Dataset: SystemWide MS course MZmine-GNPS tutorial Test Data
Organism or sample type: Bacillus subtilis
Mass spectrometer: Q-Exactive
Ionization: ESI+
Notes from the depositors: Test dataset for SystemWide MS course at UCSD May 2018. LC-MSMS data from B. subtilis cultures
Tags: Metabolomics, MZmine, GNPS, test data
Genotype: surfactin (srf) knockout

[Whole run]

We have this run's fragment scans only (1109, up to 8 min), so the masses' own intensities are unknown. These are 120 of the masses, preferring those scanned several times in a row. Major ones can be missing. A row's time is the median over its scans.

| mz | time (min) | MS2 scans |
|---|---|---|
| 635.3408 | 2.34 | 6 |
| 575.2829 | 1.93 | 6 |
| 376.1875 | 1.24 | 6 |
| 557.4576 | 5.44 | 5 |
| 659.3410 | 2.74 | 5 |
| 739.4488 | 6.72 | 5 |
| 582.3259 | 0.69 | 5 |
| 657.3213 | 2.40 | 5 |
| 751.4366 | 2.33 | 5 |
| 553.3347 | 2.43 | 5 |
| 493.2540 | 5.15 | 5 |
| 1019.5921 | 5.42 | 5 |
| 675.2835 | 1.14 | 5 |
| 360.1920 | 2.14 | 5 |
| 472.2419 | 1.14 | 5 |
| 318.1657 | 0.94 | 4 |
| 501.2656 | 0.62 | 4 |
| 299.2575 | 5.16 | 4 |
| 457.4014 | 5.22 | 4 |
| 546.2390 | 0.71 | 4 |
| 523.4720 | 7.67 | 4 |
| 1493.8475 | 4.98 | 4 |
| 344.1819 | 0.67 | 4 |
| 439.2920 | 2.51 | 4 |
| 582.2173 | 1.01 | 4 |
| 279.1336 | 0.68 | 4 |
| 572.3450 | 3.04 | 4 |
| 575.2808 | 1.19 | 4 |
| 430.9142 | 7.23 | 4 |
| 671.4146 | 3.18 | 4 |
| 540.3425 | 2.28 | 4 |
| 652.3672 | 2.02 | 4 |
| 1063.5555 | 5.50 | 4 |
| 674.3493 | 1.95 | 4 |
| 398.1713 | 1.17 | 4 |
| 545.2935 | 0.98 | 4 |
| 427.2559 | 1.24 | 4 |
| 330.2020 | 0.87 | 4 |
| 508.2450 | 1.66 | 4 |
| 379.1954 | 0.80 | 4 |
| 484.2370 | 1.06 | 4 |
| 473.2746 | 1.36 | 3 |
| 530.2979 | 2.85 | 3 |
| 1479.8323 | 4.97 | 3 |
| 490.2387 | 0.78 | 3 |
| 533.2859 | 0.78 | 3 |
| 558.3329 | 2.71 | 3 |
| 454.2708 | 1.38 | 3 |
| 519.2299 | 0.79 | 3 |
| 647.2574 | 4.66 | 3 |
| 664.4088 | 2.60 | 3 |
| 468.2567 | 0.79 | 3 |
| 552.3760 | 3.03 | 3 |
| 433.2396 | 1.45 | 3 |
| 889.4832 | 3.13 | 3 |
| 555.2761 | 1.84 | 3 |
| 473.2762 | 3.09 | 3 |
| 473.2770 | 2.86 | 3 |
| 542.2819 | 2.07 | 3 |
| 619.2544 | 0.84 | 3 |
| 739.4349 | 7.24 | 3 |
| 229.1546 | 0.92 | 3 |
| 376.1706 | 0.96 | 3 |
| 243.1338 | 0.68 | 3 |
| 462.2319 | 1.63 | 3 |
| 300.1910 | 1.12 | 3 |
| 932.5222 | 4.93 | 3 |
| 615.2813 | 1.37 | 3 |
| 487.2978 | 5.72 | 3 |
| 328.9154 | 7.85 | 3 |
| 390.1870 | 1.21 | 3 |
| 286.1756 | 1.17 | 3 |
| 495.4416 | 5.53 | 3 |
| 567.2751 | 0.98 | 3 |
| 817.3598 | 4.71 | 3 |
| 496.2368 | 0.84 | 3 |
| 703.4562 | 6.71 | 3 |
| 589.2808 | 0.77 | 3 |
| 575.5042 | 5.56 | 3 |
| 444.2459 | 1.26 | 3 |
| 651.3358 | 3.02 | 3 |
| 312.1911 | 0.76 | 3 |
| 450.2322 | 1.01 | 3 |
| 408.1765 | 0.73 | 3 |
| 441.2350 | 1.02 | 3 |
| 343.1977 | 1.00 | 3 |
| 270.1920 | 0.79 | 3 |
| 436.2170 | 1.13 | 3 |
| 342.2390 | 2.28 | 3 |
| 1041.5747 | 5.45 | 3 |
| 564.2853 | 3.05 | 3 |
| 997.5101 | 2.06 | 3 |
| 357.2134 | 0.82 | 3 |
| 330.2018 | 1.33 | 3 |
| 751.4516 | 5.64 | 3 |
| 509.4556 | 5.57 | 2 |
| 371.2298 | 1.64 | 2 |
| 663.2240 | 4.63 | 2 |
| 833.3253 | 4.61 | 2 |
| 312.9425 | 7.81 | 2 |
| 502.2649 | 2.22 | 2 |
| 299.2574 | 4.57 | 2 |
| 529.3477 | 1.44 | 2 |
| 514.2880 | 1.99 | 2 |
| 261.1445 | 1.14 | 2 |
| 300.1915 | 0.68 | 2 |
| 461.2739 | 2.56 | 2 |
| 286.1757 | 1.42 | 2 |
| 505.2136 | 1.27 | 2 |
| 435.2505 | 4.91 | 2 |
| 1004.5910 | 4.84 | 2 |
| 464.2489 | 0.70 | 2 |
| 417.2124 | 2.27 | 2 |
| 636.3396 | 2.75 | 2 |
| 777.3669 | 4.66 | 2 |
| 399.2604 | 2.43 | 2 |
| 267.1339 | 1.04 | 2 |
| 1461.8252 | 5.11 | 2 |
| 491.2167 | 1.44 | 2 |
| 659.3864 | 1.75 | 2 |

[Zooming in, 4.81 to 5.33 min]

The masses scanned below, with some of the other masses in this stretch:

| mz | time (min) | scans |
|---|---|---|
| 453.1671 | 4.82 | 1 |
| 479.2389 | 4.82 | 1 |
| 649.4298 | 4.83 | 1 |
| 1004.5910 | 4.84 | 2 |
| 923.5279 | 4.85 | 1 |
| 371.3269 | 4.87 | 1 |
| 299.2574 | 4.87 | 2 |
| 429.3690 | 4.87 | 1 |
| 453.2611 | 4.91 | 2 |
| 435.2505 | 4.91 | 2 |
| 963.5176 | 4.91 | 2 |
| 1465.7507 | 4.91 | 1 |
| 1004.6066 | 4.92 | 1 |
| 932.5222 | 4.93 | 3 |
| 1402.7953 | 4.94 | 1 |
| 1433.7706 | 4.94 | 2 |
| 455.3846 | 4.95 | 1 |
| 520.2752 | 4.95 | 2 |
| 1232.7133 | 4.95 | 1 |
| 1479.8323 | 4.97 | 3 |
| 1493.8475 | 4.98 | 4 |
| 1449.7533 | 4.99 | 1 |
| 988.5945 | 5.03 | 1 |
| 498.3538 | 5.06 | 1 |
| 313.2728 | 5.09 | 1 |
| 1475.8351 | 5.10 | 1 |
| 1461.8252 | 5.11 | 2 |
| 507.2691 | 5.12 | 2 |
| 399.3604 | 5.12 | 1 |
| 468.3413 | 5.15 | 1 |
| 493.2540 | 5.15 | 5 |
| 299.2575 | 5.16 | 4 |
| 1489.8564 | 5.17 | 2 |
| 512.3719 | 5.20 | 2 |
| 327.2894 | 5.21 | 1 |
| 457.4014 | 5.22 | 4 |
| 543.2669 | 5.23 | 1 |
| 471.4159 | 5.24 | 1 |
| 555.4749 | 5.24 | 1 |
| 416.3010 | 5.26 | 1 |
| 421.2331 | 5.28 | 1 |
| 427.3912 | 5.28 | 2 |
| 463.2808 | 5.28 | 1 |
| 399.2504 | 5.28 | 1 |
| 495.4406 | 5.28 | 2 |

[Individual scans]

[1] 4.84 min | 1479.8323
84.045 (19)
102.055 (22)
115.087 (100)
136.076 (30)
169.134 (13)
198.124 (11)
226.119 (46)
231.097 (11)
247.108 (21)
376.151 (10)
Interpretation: Composition C73H115N12O20+; not identified further. Likely class: Peptidomimetics.
Peaks:
- 247.108 C13H15N2O3+
- 231.097 C9H15N2O5+
- 226.119 C10H16N3O3+
- 198.124 C9H16N3O2+
- 169.134 C9H17N2O+
- 136.076 C8H10NO+
- 115.087 C5H11N2O+
- 102.055 C4H8NO2+
- 84.045 C4H6NO+

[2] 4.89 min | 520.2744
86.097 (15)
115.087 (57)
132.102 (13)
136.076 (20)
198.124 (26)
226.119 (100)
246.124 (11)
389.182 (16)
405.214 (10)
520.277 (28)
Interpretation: Ion C25H38N5O7+, likely [M+H]+ of C25H37N5O7; structure open. Likely class: Polypeptides.
Peaks:
- 520.277 C25H38N5O7+ (precursor)
- 405.214 C20H29N4O5+
- 389.182 C19H25N4O5+
- 246.124 C13H16N3O2+
- 226.119 C10H16N3O3+
- 198.124 C9H16N3O2+
- 136.076 C8H10NO+
- 132.102 C6H14NO2+
- 115.087 C5H11N2O+
- 86.097 C5H12N+

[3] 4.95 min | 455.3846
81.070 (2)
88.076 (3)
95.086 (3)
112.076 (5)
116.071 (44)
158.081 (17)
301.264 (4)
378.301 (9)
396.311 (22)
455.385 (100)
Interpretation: Composition C26H51N2O4+; not identified further. Likely class: Carboxylic acids and derivatives.
Peaks:
- 455.385 C26H51N2O4+ (precursor)
- 396.311 C23H42NO4+ (loss of C3H9N)
- 378.301 C23H40NO3+
- 158.081 C7H12NO3+
- 116.071 C5H10NO2+
- 112.076 C6H10NO+
- 95.086 C7H11+
- 88.076 C4H10NO+
- 81.070 C6H9+

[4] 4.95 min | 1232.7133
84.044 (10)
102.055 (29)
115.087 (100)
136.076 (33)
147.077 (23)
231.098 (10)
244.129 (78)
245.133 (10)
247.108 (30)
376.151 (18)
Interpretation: By mass alone: 147.077 C5H11N2O3+, 115.087 C5H11N2O+, 102.055 C4H8NO2+, 84.044 C4H6NO+. Formula: undetermined. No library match.

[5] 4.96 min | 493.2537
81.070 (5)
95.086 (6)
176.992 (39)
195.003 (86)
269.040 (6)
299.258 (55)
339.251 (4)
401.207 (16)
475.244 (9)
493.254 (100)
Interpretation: [M+Na]+ of LPG 15:0, C21H43O9P.
Peaks:
- 493.254 C21H43NaO9P+ (precursor)
- 475.244 C21H41NaO8P+ (loss of H2O)
- 401.207 C18H35NaO6P+ (loss of C3H8O3)
- 339.251 C18H36NaO4+
- 299.258 C18H35O3+
- 269.040 C6H15NaO8P+
- 195.003 C3H9NaO6P+
- 176.992 C3H7NaO5P+
- 95.086 C7H11+
- 81.070 C6H9+

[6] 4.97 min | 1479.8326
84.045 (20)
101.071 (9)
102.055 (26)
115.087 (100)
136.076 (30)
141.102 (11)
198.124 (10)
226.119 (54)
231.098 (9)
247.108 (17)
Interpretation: Composition C73H115N12O20+; not identified further. Likely class: Peptidomimetics.
Peaks:
- 247.108 C13H15N2O3+
- 231.098 C9H15N2O5+
- 226.119 C10H16N3O3+
- 198.124 C9H16N3O2+
- 141.102 C7H13N2O+
- 136.076 C8H10NO+
- 115.087 C5H11N2O+
- 102.055 C4H8NO2+
- 101.071 C4H9N2O+
- 84.045 C4H6NO+

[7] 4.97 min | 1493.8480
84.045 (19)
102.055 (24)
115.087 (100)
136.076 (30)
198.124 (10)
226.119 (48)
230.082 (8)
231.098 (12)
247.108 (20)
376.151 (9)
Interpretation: Tentative composition C74H117N12O20+. This ion alone may not settle the call.
Peaks:
- 247.108 C13H15N2O3+
- 231.098 C9H15N2O5+
- 230.082 C13H12NO3+
- 226.119 C10H16N3O3+
- 198.124 C9H16N3O2+
- 136.076 C8H10NO+
- 115.087 C5H11N2O+
- 102.055 C4H8NO2+
- 84.045 C4H6NO+

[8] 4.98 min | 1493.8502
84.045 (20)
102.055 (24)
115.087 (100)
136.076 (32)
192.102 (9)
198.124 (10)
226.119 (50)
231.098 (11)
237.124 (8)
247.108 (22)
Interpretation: Tentative composition C74H117N12O20+. This ion alone may not settle the call.
Peaks:
- 247.108 C13H15N2O3+
- 237.124 C12H17N2O3+
- 231.098 C9H15N2O5+
- 226.119 C10H16N3O3+
- 198.124 C9H16N3O2+
- 192.102 C11H14NO2+
- 136.076 C8H10NO+
- 115.087 C5H11N2O+
- 102.055 C4H8NO2+
- 84.045 C4H6NO+

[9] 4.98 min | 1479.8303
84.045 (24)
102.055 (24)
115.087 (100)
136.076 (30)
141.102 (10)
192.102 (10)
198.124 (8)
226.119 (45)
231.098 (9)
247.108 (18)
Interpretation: Composition C73H115N12O20+; not identified further. Likely class: Peptidomimetics.
Peaks:
- 247.108 C13H15N2O3+
- 231.098 C9H15N2O5+
- 226.119 C10H16N3O3+
- 198.124 C9H16N3O2+
- 192.102 C11H14NO2+
- 141.102 C7H13N2O+
- 136.076 C8H10NO+
- 115.087 C5H11N2O+
- 102.055 C4H8NO2+
- 84.045 C4H6NO+

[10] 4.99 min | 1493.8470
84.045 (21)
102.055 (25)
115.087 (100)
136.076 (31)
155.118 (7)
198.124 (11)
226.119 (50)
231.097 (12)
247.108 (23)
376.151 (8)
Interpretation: Tentative composition C74H117N12O20+. This ion alone may not settle the call.
Peaks:
- 247.108 C13H15N2O3+
- 231.097 C9H15N2O5+
- 226.119 C10H16N3O3+
- 198.124 C9H16N3O2+
- 155.118 C8H15N2O+
- 136.076 C8H10NO+
- 115.087 C5H11N2O+
- 102.055 C4H8NO2+
- 84.045 C4H6NO+

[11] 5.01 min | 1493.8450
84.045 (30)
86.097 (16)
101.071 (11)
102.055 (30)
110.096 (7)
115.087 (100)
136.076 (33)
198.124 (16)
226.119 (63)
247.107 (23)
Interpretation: Tentative composition C74H117N12O20+. This ion alone may not settle the call.
Peaks:
- 247.107 C13H15N2O3+
- 226.119 C10H16N3O3+
- 198.124 C9H16N3O2+
- 136.076 C8H10NO+
- 115.087 C5H11N2O+
- 110.096 C7H12N+
- 102.055 C4H8NO2+
- 101.071 C4H9N2O+
- 86.097 C5H12N+
- 84.045 C4H6NO+

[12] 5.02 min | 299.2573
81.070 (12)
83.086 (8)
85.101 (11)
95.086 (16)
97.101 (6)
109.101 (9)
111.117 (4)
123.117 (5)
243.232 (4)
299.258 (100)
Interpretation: A weak lead: MG 15:0, C18H36O4, [M+H-H2O]+.
Peaks:
- 299.258 C18H35O3+ (precursor)
- 243.232 C15H31O2+ (loss of C3H4O)
- 123.117 C9H15+
- 111.117 C8H15+
- 109.101 C8H13+
- 97.101 C7H13+
- 95.086 C7H11+
- 85.101 C6H13+
- 83.086 C6H11+
- 81.070 C6H9+

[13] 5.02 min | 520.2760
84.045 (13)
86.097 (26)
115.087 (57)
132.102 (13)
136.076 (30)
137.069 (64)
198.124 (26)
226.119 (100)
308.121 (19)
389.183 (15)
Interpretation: Ion C25H38N5O7+, likely [M+H]+ of C25H37N5O7; structure open. Likely class: Polypeptides.
Peaks:
- 389.183 C19H25N4O5+
- 308.121 C9H18N5O7+
- 226.119 C10H16N3O3+
- 198.124 C9H16N3O2+
- 136.076 C8H10NO+
- 132.102 C6H14NO2+
- 115.087 C5H11N2O+
- 86.097 C5H12N+
- 84.045 C4H6NO+

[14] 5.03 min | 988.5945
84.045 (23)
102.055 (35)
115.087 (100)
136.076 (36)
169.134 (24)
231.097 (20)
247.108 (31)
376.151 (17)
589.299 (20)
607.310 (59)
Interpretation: By mass alone: 115.087 C5H11N2O+, 102.055 C4H8NO2+, 84.045 C4H6NO+. Formula: undetermined. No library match.

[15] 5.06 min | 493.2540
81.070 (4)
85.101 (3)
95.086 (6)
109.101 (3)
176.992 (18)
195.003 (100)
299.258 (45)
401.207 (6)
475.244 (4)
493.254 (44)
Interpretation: [M+Na]+ of LPG 15:0, C21H43O9P.
Peaks:
- 493.254 C21H43NaO9P+ (precursor)
- 475.244 C21H41NaO8P+ (loss of H2O)
- 299.258 C18H35O3+
- 195.003 C3H9NaO6P+
- 176.992 C3H7NaO5P+
- 95.086 C7H11+
- 81.070 C6H9+

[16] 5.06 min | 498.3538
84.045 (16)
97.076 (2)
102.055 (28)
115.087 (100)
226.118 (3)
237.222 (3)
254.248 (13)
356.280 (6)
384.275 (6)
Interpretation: Ion C26H48N3O6+, likely [M+H]+ of C26H47N3O6; structure open.
Peaks:
- 384.275 C21H38NO5+
- 356.280 C20H38NO4+
- 254.248 C16H32NO+
- 115.087 C5H11N2O+
- 102.055 C4H8NO2+
- 84.045 C4H6NO+

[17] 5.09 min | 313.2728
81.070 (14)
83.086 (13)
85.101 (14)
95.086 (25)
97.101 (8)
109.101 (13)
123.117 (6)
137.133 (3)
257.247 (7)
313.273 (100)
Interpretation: Composition C19H37O3+; not identified further. Likely class: Glycerolipids.
Peaks:
- 313.273 C19H37O3+ (precursor)
- 257.247 C16H33O2+ (loss of C3H4O)
- 137.133 C10H17+
- 123.117 C9H15+
- 109.101 C8H13+
- 97.101 C7H13+
- 95.086 C7H11+
- 85.101 C6H13+
- 83.086 C6H11+
- 81.070 C6H9+

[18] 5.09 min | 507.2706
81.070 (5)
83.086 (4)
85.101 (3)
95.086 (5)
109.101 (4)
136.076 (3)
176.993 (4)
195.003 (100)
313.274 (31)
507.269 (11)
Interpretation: Likely the lipid LPG 16:0 (C22H45O9P, [M+Na]+).
Peaks:
- 507.269 C22H45NaO9P+ (precursor)
- 313.274 C19H37O3+
- 195.003 C3H9NaO6P+
- 176.993 C3H7NaO5P+
- 95.086 C7H11+
- 81.070 C6H9+

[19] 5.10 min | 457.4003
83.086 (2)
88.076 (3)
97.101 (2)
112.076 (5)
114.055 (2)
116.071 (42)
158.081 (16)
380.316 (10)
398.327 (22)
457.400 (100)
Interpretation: Composition C26H53N2O4+; not identified further.
Peaks:
- 457.400 C26H53N2O4+ (precursor)
- 398.327 C23H44NO4+ (loss of C3H9N)
- 380.316 C23H42NO3+
- 158.081 C7H12NO3+
- 116.071 C5H10NO2+
- 112.076 C6H10NO+
- 88.076 C4H10NO+

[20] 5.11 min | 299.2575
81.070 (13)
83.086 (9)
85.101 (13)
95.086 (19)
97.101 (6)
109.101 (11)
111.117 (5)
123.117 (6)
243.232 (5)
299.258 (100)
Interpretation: A weak lead: MG 15:0, C18H36O4, [M+H-H2O]+.
Peaks:
- 299.258 C18H35O3+ (precursor)
- 243.232 C15H31O2+ (loss of C3H4O)
- 123.117 C9H15+
- 111.117 C8H15+
- 109.101 C8H13+
- 97.101 C7H13+
- 95.086 C7H11+
- 85.101 C6H13+
- 83.086 C6H11+
- 81.070 C6H9+

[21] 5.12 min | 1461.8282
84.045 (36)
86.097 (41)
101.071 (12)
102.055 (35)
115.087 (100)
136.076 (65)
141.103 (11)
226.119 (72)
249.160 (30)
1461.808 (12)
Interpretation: Tentatively CCC(C)C1NC(=O)C(Cc2ccc(O)cc2)NC(=O)C(CCC(N)=O)NC(=O)C2CCCN2C(=O)C(C(C)C)NC(=O)C(CCC(=O)O)NC(=O)C(C(C)O)NC(=O)C(NC(=O)C(CCCN)NC(=O)C(CCC(=O)O)NC(=O)CCCCCCCCCCCC(C)C)Cc2ccc(cc2)OC1=O or a related isomer (C73H112N12O19, [M+H]+). Likely class: Peptidomimetics.
Peaks:
- 1461.808 C73H113N12O19+ (precursor)
- 249.160 C14H21N2O2+
- 226.119 C10H16N3O3+
- 141.103 C7H13N2O+
- 136.076 C8H10NO+
- 115.087 C5H11N2O+
- 102.055 C4H8NO2+
- 101.071 C4H9N2O+
- 86.097 C5H12N+
- 84.045 C4H6NO+

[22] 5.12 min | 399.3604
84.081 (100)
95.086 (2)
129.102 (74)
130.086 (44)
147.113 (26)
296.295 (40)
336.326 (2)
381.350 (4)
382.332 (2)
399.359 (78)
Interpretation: [M+H]+, C23H46N2O3, CCCCCCCCCCCCCCCCC(=O)NC(CCCCN)C(=O)O, Lys-C17:0 [level 2] Chain, branch and double-bond positions are not determined.
Peaks:
- 399.359 C23H47N2O3+ (precursor)
- 382.332 C23H44NO3+ (loss of NH3)
- 381.350 C23H45N2O2+ (loss of H2O)
- 336.326 C22H42NO+ (loss of CH5NO2)
- 296.295 C19H38NO+
- 147.113 C6H15N2O2+
- 130.086 C6H12NO2+
- 129.102 C6H13N2O+
- 95.086 C7H11+
- 84.081 C5H10N+

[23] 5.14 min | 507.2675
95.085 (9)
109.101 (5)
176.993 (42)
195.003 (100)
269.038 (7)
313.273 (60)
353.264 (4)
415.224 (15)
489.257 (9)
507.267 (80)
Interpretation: [M+Na]+ of LPG 16:0, C22H45O9P.
Peaks:
- 507.267 C22H45NaO9P+ (precursor)
- 489.257 C22H43NaO8P+ (loss of H2O)
- 313.273 C19H37O3+
- 195.003 C3H9NaO6P+
- 176.993 C3H7NaO5P+
- 109.101 C8H13+
- 95.085 C7H11+

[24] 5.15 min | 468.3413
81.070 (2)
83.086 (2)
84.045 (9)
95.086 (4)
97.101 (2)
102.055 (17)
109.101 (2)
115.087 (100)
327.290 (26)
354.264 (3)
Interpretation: By mass alone: 115.087 C5H11N2O+, 102.055 C4H8NO2+, 84.045 C4H6NO+. Formula candidates: C25H46N3O5+ 0.08. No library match.

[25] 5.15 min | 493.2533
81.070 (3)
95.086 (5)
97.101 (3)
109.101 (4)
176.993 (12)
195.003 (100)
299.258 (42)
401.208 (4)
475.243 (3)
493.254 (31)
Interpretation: [M+Na]+ of LPG 15:0, C21H43O9P.
Peaks:
- 493.254 C21H43NaO9P+ (precursor)
- 299.258 C18H35O3+
- 195.003 C3H9NaO6P+
- 176.993 C3H7NaO5P+
- 109.101 C8H13+
- 95.086 C7H11+

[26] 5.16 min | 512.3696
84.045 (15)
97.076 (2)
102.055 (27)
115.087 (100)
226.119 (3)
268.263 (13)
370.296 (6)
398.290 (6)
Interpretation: Ion C27H50N3O6+, likely [M+H]+ of C27H49N3O6; structure open. Likely class: Carboxylic acids and derivatives.
Ranked candidates for C27H49N3O6 [M+H]+:
- CCCCCCCCCCCCCCC(O)CC(=O)NC(CCC(=O)O)C(=O)N1CCCC1C(N)=O (in silico): 0.06
- CCCCCCCCCCCCCCC(O)CC(=O)NC(CCC(=O)O)C(=O)NC1CCCNC1=O (in silico): 0.04
- other: 0.90
Peaks:
- 398.290 C22H40NO5+
- 370.296 C21H40NO4+
- 268.263 C17H34NO+
- 115.087 C5H11N2O+
- 102.055 C4H8NO2+
- 84.045 C4H6NO+

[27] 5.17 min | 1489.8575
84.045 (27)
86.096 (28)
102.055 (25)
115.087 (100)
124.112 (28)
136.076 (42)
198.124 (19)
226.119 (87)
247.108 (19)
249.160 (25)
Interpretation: Tentatively SNA-60-367-23, CCC(C)C1NC(=O)C(Cc2ccc(O)cc2)NC(=O)C(CCC(N)=O)NC(=O)C2CCCN2C(=O)C(C(C)C)NC(=O)C(CCC(=O)O)NC(=O)C(C(C)O)NC(=O)C(NC(=O)C(CCCN)NC(=O)C(CCC(=O)O)NC(=O)CCCCCCCCCCCCCC(C)C)Cc2ccc(cc2)OC1=O or a related isomer (C75H116N12O19, [M+H]+). Likely class: Peptidomimetics.
Ranked candidates for C75H116N12O19 [M+H]+:
- SNA-60-367-23, CCC(C)C1NC(=O)C(Cc2ccc(O)cc2)NC(=O)C(CCC(N)=O)NC(=O)C2CCCN2C(=O)C(C(C)C)NC(=O)C(CCC(=O)O)NC(=O)C(C(C)O)NC(=O)C(NC(=O)C(CCCN)NC(=O)C(CCC(=O)O)NC(=O)CCCCCCCCCCCCCC(C)C)Cc2ccc(cc2)OC1=O: 0.16
- SNA-60-367-21, CCC(C)CCCCCCCCCCCCC(=O)NC(CCC(=O)O)C(=O)NC(CCCN)C(=O)NC1Cc2ccc(cc2)OC(=O)C(C(C)CC)NC(=O)C(Cc2ccc(O)cc2)NC(=O)C(CCC(N)=O)NC(=O)C2CCCN2C(=O)C(C(C)C)NC(=O)C(CCC(=O)O)NC(=O)C(C(C)O)NC1=O: 0.07
- other: 0.77
Peaks:
- 249.160 C14H21N2O2+
- 247.108 C13H15N2O3+
- 226.119 C10H16N3O3+
- 198.124 C9H16N3O2+
- 136.076 C8H10NO+
- 124.112 C8H14N+
- 115.087 C5H11N2O+
- 102.055 C4H8NO2+
- 86.096 C5H12N+
- 84.045 C4H6NO+

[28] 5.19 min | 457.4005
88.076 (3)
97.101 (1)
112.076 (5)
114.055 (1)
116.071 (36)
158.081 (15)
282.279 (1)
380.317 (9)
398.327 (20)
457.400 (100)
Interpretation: Composition C26H53N2O4+; not identified further.
Peaks:
- 457.400 C26H53N2O4+ (precursor)
- 398.327 C23H44NO4+ (loss of C3H9N)
- 380.317 C23H42NO3+
- 158.081 C7H12NO3+
- 116.071 C5H10NO2+
- 112.076 C6H10NO+
- 88.076 C4H10NO+

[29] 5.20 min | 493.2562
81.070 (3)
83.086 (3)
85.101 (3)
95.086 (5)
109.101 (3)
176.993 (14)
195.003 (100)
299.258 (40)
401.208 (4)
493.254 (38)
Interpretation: [M+Na]+ of LPG 15:0, C21H43O9P.
Peaks:
- 493.254 C21H43NaO9P+ (precursor)
- 299.258 C18H35O3+
- 195.003 C3H9NaO6P+
- 176.993 C3H7NaO5P+
- 95.086 C7H11+

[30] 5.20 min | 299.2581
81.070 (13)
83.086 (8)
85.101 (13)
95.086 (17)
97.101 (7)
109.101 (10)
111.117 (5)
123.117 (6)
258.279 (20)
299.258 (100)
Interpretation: Composition C18H35O3+; not identified further.
Ranked candidates for C18H34O3 [M+H]+:
- FA 18:1+1O, CCCCCCCCC1OC1CCCCCCCC(=O)O: 0.07
- other: 0.93
Peaks:
- 299.258 C18H35O3+ (precursor)
- 123.117 C9H15+
- 111.117 C8H15+
- 109.101 C8H13+
- 97.101 C7H13+
- 95.086 C7H11+
- 85.101 C6H13+
- 83.086 C6H11+
- 81.070 C6H9+

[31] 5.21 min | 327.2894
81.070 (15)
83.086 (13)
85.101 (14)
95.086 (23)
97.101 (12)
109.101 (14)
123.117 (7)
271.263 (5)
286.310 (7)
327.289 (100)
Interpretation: Likely the lipid MG 17:0 (C20H40O4, [M+H-H2O]+).
Peaks:
- 327.289 C20H39O3+ (precursor)
- 271.263 C17H35O2+ (loss of C3H4O)
- 123.117 C9H15+
- 109.101 C8H13+
- 97.101 C7H13+
- 95.086 C7H11+
- 85.101 C6H13+
- 83.086 C6H11+
- 81.070 C6H9+

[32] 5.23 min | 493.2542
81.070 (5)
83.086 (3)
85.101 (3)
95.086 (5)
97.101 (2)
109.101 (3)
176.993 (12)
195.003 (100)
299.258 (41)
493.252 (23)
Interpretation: [M+Na]+ of LPG 15:0, C21H43O9P.
Peaks:
- 493.252 C21H43NaO9P+ (precursor)
- 299.258 C18H35O3+
- 195.003 C3H9NaO6P+
- 176.993 C3H7NaO5P+
- 95.086 C7H11+
- 81.070 C6H9+

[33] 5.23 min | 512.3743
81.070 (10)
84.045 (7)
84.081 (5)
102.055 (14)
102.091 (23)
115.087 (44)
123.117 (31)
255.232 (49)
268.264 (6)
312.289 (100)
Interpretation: Tentative composition C32H50NO4+.
Ranked candidates for C32H49NO4 [M+H]+:
- CC(=O)OC1CCC2(C)C(CCC3(C)C2C(=O)C=C2C4C(C)C(C)CCC4(C)CCC23C)C1(C)C(N)=O: 0.11
- other: 0.89
Peaks:
- 312.289 C19H38NO2+
- 268.264 C17H34NO+
- 255.232 C16H31O2+
- 123.117 C9H15+
- 102.091 C5H12NO+
- 102.055 C4H8NO2+
- 84.081 C5H10N+
- 84.045 C4H6NO+
- 81.070 C6H9+

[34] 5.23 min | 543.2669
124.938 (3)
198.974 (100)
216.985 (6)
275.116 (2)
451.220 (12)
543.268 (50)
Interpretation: Formula candidates: C24H49O7P2S+ 0.84. If right, neutral C24H48O7P2S, [M+H]+. If C24H49O7P2S+: assigned product ions: 451.220 C21H41O4P2S+, 216.985 C4H11O4P2S+, 198.974 C4H9O3P2S+. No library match.

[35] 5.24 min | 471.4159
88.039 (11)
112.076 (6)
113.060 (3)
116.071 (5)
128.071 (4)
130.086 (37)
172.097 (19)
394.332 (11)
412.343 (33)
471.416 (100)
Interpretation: Neutral losses: C3H9N to 412.343. Formula candidates: C27H55N2O4+ 0.58. If right, neutral C27H54N2O4, [M+H]+. If C27H55N2O4+: assigned ions: 412.343 C24H46NO4+, 394.332 C24H44NO3+, 172.097 C8H14NO3+, 130.086 C6H12NO2+, 128.071 C6H10NO2+, 116.071 C5H10NO2+, 113.060 C6H9O2+, 112.076 C6H10NO+, 88.039 C3H6NO2+. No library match.

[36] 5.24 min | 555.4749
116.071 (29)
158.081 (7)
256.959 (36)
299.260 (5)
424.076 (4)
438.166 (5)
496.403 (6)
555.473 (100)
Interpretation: Neutral losses: C3H9N to 496.403. By mass alone: 116.071 C5H10NO2+. Formula: undetermined. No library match.

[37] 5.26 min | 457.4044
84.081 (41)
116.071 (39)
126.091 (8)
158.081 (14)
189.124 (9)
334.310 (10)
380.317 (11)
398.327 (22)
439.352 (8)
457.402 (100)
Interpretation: By mass alone: 158.081 C7H12NO3+, 116.071 C5H10NO2+, 84.081 C5H10N+. Formula: undetermined. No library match.

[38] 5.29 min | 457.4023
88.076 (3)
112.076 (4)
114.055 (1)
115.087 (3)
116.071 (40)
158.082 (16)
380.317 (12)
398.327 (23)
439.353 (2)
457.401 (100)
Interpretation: Composition C26H53N2O4+; not identified further.
Peaks:
- 457.401 C26H53N2O4+ (precursor)
- 398.327 C23H44NO4+ (loss of C3H9N)
- 380.317 C23H42NO3+
- 158.082 C7H12NO3+
- 116.071 C5H10NO2+
- 115.087 C5H11N2O+
- 112.076 C6H10NO+
- 88.076 C4H10NO+

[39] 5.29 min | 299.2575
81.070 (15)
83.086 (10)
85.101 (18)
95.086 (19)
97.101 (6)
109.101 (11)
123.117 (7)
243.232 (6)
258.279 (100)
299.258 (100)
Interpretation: Composition C18H35O3+; not identified further.

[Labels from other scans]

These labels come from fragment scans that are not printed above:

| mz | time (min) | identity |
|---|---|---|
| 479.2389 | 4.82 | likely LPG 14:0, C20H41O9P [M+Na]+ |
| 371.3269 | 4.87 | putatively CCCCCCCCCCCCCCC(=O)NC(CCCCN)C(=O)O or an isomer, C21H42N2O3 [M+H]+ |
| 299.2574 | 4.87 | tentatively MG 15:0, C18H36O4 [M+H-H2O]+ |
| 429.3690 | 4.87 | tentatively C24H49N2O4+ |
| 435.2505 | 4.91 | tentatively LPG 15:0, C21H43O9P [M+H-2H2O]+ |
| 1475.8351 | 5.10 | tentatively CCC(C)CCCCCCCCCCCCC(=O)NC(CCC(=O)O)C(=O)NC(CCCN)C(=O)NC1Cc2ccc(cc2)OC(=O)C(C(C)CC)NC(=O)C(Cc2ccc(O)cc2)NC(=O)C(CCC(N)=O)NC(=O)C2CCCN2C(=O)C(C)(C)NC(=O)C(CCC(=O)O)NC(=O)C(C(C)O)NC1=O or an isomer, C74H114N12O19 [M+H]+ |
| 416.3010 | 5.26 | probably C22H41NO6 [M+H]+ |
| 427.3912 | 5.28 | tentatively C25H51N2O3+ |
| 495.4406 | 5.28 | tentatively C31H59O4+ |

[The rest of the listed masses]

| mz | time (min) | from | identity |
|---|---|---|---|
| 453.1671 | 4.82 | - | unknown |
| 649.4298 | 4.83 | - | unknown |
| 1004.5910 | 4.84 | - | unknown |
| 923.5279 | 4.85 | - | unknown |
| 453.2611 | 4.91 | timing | probably [M+H-H2O]+ of the molecule that gives 435.2505 (tentatively LPG 15:0) |
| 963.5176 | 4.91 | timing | probably [2M+Na]+ of the molecule that gives 435.2505 (tentatively LPG 15:0) |
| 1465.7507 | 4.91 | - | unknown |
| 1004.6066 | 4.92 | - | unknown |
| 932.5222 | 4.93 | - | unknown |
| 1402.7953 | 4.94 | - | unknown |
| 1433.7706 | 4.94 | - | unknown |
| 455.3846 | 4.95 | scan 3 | C26H51N2O4+ |
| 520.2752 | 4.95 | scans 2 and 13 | probably C25H37N5O7 [M+H]+ |
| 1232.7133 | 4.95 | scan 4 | unknown |
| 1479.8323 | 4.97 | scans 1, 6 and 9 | C73H115N12O20+ |
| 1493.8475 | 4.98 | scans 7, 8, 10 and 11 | tentatively C74H117N12O20+ |
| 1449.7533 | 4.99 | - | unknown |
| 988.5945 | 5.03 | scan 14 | unknown |
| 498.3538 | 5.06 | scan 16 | probably C26H47N3O6 [M+H]+ |
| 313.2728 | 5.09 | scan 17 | C19H37O3+ |
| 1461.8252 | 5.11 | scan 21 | tentatively CCC(C)C1NC(=O)C(Cc2ccc(O)cc2)NC(=O)C(CCC(N)=O)NC(=O)C2CCCN2C(=O)C(C(C)C)NC(=O)C(CCC(=O)O)NC(=O)C(C(C)O)NC(=O)C(NC(=O)C(CCCN)NC(=O)C(CCC(=O)O)NC(=O)CCCCCCCCCCCC(C)C)Cc2ccc(cc2)OC1=O or an isomer, C73H112N12O19 [M+H]+ |
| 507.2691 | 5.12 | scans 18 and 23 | likely LPG 16:0, C22H45O9P [M+Na]+ |
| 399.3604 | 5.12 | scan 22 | putatively Lys-C17:0 or an isomer, C23H46N2O3 [M+H]+ |
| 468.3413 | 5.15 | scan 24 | unknown |
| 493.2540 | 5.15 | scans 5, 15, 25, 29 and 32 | LPG 15:0, C21H43O9P [M+Na]+ |
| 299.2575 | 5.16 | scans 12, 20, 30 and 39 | tentatively MG 15:0, C18H36O4 [M+H-H2O]+ |
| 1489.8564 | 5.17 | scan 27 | tentatively SNA-60-367-23 or an isomer, C75H116N12O19 [M+H]+ |
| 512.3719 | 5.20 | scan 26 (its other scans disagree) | probably C27H49N3O6 [M+H]+ |
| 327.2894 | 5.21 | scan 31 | likely MG 17:0, C20H40O4 [M+H-H2O]+ |
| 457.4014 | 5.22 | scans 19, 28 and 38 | C26H53N2O4+ |
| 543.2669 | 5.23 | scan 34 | unknown |
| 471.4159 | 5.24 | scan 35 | unknown |
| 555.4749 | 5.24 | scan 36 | unknown |
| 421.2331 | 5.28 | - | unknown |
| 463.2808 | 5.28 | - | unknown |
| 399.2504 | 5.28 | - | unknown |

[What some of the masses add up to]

- At 4.91 min, 3 masses probably come from one molecule, tentatively LPG 15:0 (C21H43O9P): 435.2505 [M+H-2H2O]+, 453.2611 [M+H-H2O]+ and 963.5176 [2M+Na]+.